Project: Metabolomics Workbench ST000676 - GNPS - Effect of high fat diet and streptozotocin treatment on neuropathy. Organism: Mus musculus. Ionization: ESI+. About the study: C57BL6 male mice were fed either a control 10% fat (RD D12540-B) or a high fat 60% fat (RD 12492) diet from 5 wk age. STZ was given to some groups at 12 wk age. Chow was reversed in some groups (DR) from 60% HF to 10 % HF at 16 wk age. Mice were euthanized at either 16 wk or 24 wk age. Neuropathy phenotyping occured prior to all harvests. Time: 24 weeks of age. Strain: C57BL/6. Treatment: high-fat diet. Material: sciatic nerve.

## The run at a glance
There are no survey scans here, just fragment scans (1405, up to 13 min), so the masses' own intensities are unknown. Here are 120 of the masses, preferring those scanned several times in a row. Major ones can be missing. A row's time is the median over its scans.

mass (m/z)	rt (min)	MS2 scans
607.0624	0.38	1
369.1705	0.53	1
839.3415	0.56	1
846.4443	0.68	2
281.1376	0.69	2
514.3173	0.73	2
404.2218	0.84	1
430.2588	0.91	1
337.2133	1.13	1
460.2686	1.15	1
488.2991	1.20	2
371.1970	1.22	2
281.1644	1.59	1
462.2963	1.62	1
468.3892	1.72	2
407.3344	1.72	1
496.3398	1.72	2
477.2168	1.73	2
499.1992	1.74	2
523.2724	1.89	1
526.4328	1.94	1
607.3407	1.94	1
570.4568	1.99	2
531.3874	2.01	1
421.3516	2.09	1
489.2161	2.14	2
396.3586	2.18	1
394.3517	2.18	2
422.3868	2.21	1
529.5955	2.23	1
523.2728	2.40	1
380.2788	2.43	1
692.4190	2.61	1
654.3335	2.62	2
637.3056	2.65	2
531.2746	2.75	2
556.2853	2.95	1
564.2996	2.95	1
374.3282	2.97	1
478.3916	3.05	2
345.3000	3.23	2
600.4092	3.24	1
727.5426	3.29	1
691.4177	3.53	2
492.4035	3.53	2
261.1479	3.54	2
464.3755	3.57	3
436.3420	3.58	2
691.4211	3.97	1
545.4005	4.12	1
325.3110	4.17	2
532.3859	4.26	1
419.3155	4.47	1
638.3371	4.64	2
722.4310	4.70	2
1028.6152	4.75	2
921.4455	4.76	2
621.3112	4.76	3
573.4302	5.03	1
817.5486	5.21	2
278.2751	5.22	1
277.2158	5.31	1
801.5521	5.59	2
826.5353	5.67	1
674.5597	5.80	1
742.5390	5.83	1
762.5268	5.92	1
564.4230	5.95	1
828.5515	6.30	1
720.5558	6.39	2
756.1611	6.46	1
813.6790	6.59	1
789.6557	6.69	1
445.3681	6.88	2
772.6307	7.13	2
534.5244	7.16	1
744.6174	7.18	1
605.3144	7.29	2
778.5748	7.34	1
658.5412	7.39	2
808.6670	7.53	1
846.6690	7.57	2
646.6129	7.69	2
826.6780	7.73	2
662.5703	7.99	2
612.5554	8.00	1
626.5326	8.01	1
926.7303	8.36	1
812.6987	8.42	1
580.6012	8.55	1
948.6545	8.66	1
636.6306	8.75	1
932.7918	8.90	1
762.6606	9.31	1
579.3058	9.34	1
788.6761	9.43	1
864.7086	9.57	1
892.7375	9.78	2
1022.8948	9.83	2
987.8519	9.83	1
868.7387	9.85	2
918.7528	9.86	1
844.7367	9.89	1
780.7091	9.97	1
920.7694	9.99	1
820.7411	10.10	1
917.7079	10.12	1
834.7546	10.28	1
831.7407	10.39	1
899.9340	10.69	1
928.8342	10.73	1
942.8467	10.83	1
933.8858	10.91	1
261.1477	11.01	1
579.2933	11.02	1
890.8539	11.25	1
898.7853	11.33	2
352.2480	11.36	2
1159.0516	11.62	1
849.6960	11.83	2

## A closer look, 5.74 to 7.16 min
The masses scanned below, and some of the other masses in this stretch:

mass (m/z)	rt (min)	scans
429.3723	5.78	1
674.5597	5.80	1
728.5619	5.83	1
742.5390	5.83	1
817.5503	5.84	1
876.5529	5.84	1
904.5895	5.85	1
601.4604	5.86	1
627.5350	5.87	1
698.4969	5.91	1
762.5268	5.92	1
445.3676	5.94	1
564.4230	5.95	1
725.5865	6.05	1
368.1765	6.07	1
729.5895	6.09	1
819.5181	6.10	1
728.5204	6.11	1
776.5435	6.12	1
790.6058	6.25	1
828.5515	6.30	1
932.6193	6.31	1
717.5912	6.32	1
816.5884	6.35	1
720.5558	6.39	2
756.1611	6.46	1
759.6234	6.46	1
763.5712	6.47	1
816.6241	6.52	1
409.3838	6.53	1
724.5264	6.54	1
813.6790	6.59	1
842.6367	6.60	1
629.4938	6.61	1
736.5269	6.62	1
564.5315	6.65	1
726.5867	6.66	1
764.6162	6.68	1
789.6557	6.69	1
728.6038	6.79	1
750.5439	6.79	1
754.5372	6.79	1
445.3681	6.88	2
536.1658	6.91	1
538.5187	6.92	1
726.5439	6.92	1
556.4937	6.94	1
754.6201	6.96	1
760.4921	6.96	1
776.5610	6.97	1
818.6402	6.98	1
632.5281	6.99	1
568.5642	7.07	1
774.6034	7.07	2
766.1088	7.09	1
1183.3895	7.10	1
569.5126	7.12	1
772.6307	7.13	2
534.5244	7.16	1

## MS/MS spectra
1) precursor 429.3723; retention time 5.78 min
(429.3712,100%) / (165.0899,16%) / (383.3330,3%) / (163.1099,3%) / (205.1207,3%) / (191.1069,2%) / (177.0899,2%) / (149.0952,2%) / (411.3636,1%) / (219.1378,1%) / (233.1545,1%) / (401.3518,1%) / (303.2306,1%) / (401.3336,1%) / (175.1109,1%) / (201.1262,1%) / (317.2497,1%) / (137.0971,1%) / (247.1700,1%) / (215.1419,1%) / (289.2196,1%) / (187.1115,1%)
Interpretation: Composition C29H49O2+; not identified further. This scan alone may not settle the call.
Annotated peaks: 149.0952 = C10H13O+; 165.0899 = C10H13O2+; 175.1109 = C12H15O+; 177.0899 = C11H13O2+; 191.1069 = C12H15O2+; 201.1262 = C14H17O+; 205.1207 = C13H17O2+; 219.1378 = C14H19O2+; 303.2306 = C20H31O2+; 429.3712 = C29H49O2+ (precursor)

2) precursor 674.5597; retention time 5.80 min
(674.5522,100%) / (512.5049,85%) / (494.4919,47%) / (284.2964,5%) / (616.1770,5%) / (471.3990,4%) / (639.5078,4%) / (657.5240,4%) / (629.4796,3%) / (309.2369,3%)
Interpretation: Tentatively the lipid HexCer 32:0;O2 (C38H75NO8, [M+H]+).
Annotated peaks: 494.4919 = C32H64NO2+; 512.5049 = C32H66NO3+; 657.5240 = C38H73O8+ loss of NH3; 674.5522 = C38H76NO8+ (precursor)

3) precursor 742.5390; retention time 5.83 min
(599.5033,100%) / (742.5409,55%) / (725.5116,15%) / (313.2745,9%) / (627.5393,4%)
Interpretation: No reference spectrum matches. Tentative formulas, best first: C41H77NO8P+, score 0.63. If C41H77NO8P+: fragment formulas: 725.5116 C41H74O8P+, 599.5033 C39H67O4+. Neutral losses: NH3 to 725.5116.

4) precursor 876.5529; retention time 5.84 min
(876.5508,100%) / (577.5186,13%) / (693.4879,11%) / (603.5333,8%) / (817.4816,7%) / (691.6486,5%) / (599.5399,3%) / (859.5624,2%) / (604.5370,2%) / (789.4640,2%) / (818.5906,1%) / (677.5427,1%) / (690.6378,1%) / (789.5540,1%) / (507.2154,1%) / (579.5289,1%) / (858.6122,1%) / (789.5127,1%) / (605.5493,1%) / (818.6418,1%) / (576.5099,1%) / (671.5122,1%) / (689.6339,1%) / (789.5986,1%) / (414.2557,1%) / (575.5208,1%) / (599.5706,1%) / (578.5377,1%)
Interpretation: C50H80NNaO8P+; most likely C50H80NO8P as [M+Na]+. No structure assigned. This scan alone may not settle the call.
Annotated peaks: 507.2154 = C26H36O8P+; 577.5186 = C37H69O4+; 579.5289 = C35H72NaO4+; 599.5399 = C40H71O3+; 693.4879 = C47H65O4+; 789.4640 = C45H69NNaO7P+•; 876.5508 = C50H80NNaO8P+ (precursor)

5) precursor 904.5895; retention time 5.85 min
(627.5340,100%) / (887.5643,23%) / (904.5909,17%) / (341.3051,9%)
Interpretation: [M+NH4]+ of PI 38:4, C47H83O13P (rule-based lipid annotation).
Annotated peaks: 341.3051 = C21H41O3+; 627.5340 = C41H71O4+; 887.5643 = C47H84O13P+ loss of NH3; 904.5909 = C47H87NO13P+ (precursor)

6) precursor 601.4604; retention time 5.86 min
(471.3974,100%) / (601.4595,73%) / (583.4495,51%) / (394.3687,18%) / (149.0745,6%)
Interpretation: C33H65N2O5S+; most likely C33H64N2O5S as [M+H]+. No structure assigned. Class: Fatty Acyls.
Annotated peaks: 149.0745 = C5H13N2OS+; 394.3687 = C25H48NO2+; 471.3974 = C27H55N2O2S+; 583.4495 = C33H63N2O4S+ loss of H2O; 601.4595 = C33H65N2O5S+ (precursor)
Ranked candidates for C33H64N2O5S [M+H]+: CCCCCCCCCCCCCCCCCCCCCC(=O)SCCNC(=O)CCNC(=O)C(O)C(C)(C)CO (in silico) 19%; other 81%

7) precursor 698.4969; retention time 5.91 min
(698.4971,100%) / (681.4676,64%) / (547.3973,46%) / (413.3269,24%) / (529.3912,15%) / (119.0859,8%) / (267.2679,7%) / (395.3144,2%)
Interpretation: Tentative composition C42H68NO7+.
Annotated peaks: 119.0859 = C9H11+; 267.2679 = C18H35O+; 547.3973 = C33H55O6+; 681.4676 = C42H65O7+ loss of NH3; 698.4971 = C42H68NO7+ (precursor)

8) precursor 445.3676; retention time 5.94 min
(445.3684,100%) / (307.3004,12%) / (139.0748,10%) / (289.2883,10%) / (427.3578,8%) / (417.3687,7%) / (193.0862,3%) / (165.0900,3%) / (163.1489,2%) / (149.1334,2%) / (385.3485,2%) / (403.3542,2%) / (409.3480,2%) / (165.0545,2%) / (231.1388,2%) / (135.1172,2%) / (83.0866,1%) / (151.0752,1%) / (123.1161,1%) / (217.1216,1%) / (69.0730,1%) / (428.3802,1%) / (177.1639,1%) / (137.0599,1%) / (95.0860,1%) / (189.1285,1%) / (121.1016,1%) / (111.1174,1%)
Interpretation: Composition C29H49O3+; not identified further.
Annotated peaks: 95.0860 = C7H11+; 111.1174 = C8H15+; 121.1016 = C9H13+; 123.1161 = C9H15+; 135.1172 = C10H15+; 137.0599 = C8H9O2+; 139.0748 = C8H11O2+; 151.0752 = C9H11O2+; 165.0545 = C9H9O3+; 165.0900 = C10H13O2+; 177.1639 = C13H21+; 193.0862 = C11H13O3+; 217.1216 = C14H17O2+; 289.2883 = C21H37+; 403.3542 = C27H47O2+ loss of C2H2O; 427.3578 = C29H47O2+ loss of H2O; 445.3684 = C29H49O3+ (precursor)

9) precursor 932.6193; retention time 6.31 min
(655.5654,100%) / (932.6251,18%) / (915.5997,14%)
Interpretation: Likely the lipid PI 40:4 (C49H87O13P, [M+NH4]+).
Annotated peaks: 655.5654 = C43H75O4+; 932.6251 = C49H91NO13P+ (precursor)

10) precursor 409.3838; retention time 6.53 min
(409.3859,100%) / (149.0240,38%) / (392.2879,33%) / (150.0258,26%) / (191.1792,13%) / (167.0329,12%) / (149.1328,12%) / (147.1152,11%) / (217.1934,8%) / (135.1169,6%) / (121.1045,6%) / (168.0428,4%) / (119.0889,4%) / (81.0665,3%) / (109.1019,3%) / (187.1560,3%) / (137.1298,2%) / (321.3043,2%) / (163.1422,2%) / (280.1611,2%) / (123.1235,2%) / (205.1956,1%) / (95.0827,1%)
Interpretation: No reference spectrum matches. Formula: undetermined. Fragments with one fitting formula: 149.1328 C11H17+, 135.1169 C10H15+.

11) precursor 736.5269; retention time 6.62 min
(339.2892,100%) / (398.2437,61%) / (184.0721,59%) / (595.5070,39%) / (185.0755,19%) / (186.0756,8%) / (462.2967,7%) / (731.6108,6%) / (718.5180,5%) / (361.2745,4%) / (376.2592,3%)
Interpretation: Tentative composition C42H75NO7P+.
Annotated peaks: 184.0721 = C5H15NO4P+; 339.2892 = C21H39O3+; 398.2437 = C21H37NO4P+; 462.2967 = C23H45NO6P+; 595.5070 = C40H67O3+; 718.5180 = C42H73NO6P+ loss of H2O

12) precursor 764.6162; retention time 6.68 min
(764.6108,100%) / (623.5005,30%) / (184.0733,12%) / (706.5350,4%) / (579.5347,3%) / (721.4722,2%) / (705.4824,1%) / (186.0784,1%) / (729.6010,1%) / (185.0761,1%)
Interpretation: Tentatively the lipid PC O-34:0;O (C42H86NO8P, [M+H]+).
Annotated peaks: 184.0733 = C5H15NO4P+; 579.5347 = C37H71O4+; 623.5005 = C34H72O7P+; 706.5350 = C38H77NO8P+ loss of C4H10; 764.6108 = C42H87NO8P+ (precursor)

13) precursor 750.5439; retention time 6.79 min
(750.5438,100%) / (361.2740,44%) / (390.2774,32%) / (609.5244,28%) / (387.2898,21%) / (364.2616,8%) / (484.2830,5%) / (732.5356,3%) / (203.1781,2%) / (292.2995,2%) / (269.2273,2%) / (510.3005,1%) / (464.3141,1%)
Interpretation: C43H77NO7P+; most likely C43H76NO7P as [M+H]+. No structure assigned. Class: Glycerophospholipids.
Annotated peaks: 203.1781 = C15H23+; 361.2740 = C23H37O3+; 387.2898 = C25H39O3+; 484.2830 = C25H43NO6P+; 609.5244 = C41H69O3+; 750.5438 = C43H77NO7P+ (precursor)

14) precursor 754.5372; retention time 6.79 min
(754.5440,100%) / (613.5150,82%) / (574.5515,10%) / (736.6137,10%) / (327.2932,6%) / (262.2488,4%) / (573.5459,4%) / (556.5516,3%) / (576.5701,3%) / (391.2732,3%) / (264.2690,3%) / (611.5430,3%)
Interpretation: Level 3: PE 37:4 | C42H76NO8P | [M+H]+.
Annotated peaks: 574.5515 = C38H72NO2+; 613.5150 = C40H69O4+; 754.5440 = C42H77NO8P+ (precursor)

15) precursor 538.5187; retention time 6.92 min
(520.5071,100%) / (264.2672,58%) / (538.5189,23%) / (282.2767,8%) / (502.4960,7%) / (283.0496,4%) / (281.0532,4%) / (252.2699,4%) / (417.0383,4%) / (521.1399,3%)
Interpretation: Lipid: Cer 18:1;O2/16:0 (C34H67NO3, [M+H]+).
Annotated peaks: 264.2672 = C18H34N+; 282.2767 = C18H36NO+; 502.4960 = C34H64NO+ loss of 2 H2O; 520.5071 = C34H66NO2+ loss of H2O; 538.5189 = C34H68NO3+ (precursor)

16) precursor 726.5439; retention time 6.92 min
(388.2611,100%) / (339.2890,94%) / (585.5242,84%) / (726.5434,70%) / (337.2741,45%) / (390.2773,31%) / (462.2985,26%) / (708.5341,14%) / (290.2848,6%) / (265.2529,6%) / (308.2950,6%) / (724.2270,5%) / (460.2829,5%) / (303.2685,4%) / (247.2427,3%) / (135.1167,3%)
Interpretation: C41H77NO7P+; most likely C41H76NO7P as [M+H]+. No structure assigned.
Annotated peaks: 265.2529 = C18H33O+; 290.2848 = C20H36N+; 303.2685 = C21H35O+; 308.2950 = C20H38NO+; 337.2741 = C21H37O3+; 339.2890 = C21H39O3+; 460.2829 = C23H43NO6P+; 462.2985 = C23H45NO6P+; 585.5242 = C39H69O3+; 708.5341 = C41H75NO6P+ loss of H2O; 726.5434 = C41H77NO7P+ (precursor)

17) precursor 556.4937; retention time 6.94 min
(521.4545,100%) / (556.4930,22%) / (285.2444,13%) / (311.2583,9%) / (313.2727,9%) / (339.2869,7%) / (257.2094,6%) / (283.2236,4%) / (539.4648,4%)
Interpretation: C33H66NO5+; most likely C33H62O5 as [M+NH4]+. No structure assigned.
Annotated peaks: 257.2094 = C15H29O3+; 285.2444 = C20H31N+•; 311.2583 = C19H35O3+; 313.2727 = C19H37O3+; 339.2869 = C21H39O3+; 521.4545 = C33H61O4+ loss of H2O + NH3; 539.4648 = C33H63O5+ loss of NH3; 556.4930 = C33H66NO5+ (precursor)

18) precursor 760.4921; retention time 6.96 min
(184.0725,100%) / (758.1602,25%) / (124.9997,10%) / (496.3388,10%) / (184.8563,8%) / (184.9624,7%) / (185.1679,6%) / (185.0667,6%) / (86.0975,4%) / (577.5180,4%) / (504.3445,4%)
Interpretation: Formula only (level 4): ion C43H71NO8P+; adduct uncertain.
Annotated peaks: 124.9997 = C2H6O4P+; 184.0725 = C5H15NO4P+

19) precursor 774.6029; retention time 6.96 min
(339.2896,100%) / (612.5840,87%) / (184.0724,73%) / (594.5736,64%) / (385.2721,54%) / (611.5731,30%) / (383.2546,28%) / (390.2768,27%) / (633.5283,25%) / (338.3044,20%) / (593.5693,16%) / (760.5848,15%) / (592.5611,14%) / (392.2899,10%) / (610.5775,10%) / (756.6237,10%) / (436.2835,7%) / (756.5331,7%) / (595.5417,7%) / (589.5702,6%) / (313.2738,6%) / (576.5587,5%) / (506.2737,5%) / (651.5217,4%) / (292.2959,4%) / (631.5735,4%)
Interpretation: Level 3: PC 35:1 | C43H84NO8P | [M+H]+.
Annotated peaks: 184.0724 = C5H15NO4P+; 313.2738 = C19H37O3+; 338.3044 = C21H40NO2+; 339.2896 = C21H39O3+; 392.2899 = C20H43NO4P+; 592.5611 = C38H74NO3+; 595.5417 = C41H71O2+; 610.5775 = C38H76NO4+; 611.5731 = C42H75O2+; 760.5848 = C42H83NO8P+ loss of CH2

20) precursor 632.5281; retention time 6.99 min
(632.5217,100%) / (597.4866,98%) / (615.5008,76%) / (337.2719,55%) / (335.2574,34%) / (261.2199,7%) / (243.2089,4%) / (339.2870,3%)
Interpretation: C39H70NO5+; most likely C39H66O5 as [M+NH4]+. No structure assigned. Class: Glycerolipids.
Annotated peaks: 243.2089 = C18H27+; 261.2199 = C18H29O+; 335.2574 = C21H35O3+; 337.2719 = C21H37O3+; 597.4866 = C39H65O4+ loss of H2O + NH3; 632.5217 = C39H70NO5+ (precursor)

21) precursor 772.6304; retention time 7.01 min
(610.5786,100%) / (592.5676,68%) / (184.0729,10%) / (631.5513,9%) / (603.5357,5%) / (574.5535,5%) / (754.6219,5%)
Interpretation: Composition C44H86NO9+; not identified further.

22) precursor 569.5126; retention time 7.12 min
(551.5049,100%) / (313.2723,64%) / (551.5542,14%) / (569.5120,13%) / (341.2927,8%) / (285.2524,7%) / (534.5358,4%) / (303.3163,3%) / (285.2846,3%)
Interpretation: Tentative composition C35H69O5+. Another ion of the same compound would help confirm this.

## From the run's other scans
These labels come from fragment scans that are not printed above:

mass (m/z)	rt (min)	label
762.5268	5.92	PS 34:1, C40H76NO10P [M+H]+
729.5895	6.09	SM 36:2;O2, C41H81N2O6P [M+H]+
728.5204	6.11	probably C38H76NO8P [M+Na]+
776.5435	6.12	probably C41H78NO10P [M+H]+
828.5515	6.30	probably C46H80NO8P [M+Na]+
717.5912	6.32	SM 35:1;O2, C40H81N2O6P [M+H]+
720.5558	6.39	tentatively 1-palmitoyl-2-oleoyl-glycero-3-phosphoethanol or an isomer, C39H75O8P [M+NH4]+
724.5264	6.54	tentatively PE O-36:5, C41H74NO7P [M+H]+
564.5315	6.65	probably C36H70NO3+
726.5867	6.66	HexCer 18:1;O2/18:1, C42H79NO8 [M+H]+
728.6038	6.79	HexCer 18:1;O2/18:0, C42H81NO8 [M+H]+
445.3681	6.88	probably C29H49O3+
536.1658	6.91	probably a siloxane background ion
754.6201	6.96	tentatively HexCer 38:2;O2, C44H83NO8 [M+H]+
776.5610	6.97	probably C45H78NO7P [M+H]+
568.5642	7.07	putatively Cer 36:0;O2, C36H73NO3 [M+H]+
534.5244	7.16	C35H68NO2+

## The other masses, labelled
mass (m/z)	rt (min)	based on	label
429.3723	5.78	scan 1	probably C29H49O2+
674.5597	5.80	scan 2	tentatively HexCer 32:0;O2, C38H75NO8 [M+H]+
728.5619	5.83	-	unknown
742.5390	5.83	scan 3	unknown
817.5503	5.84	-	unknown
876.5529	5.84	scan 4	probably C50H80NO8P [M+Na]+
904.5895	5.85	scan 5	PI 38:4, C47H83O13P [M+NH4]+
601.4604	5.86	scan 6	probably C33H64N2O5S [M+H]+
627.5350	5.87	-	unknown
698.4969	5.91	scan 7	tentatively C42H68NO7+
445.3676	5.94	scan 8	C29H49O3+
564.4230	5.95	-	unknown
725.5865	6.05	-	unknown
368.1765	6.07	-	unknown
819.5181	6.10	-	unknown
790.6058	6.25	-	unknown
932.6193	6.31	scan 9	likely PI 40:4, C49H87O13P [M+NH4]+
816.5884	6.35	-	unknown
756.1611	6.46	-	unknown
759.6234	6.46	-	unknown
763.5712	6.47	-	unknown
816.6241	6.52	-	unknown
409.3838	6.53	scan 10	unknown
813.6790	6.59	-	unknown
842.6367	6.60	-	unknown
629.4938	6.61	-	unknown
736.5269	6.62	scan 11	tentatively C42H75NO7P+
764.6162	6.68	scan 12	tentatively PC O-34:0;O, C42H86NO8P [M+H]+
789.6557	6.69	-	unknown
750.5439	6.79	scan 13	probably C43H76NO7P [M+H]+
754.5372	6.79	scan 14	PE 37:4, C42H76NO8P [M+H]+
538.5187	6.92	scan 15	Cer 18:1;O2/16:0, C34H67NO3 [M+H]+
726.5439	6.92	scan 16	probably C41H76NO7P [M+H]+
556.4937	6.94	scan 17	probably C33H62O5 [M+NH4]+
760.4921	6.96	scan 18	C43H71NO8P+
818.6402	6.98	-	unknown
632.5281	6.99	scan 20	probably C39H66O5 [M+NH4]+
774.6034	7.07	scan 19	PC 35:1, C43H84NO8P [M+H]+
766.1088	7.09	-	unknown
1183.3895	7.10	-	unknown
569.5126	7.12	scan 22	tentatively C35H69O5+
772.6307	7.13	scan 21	probably C44H86NO9+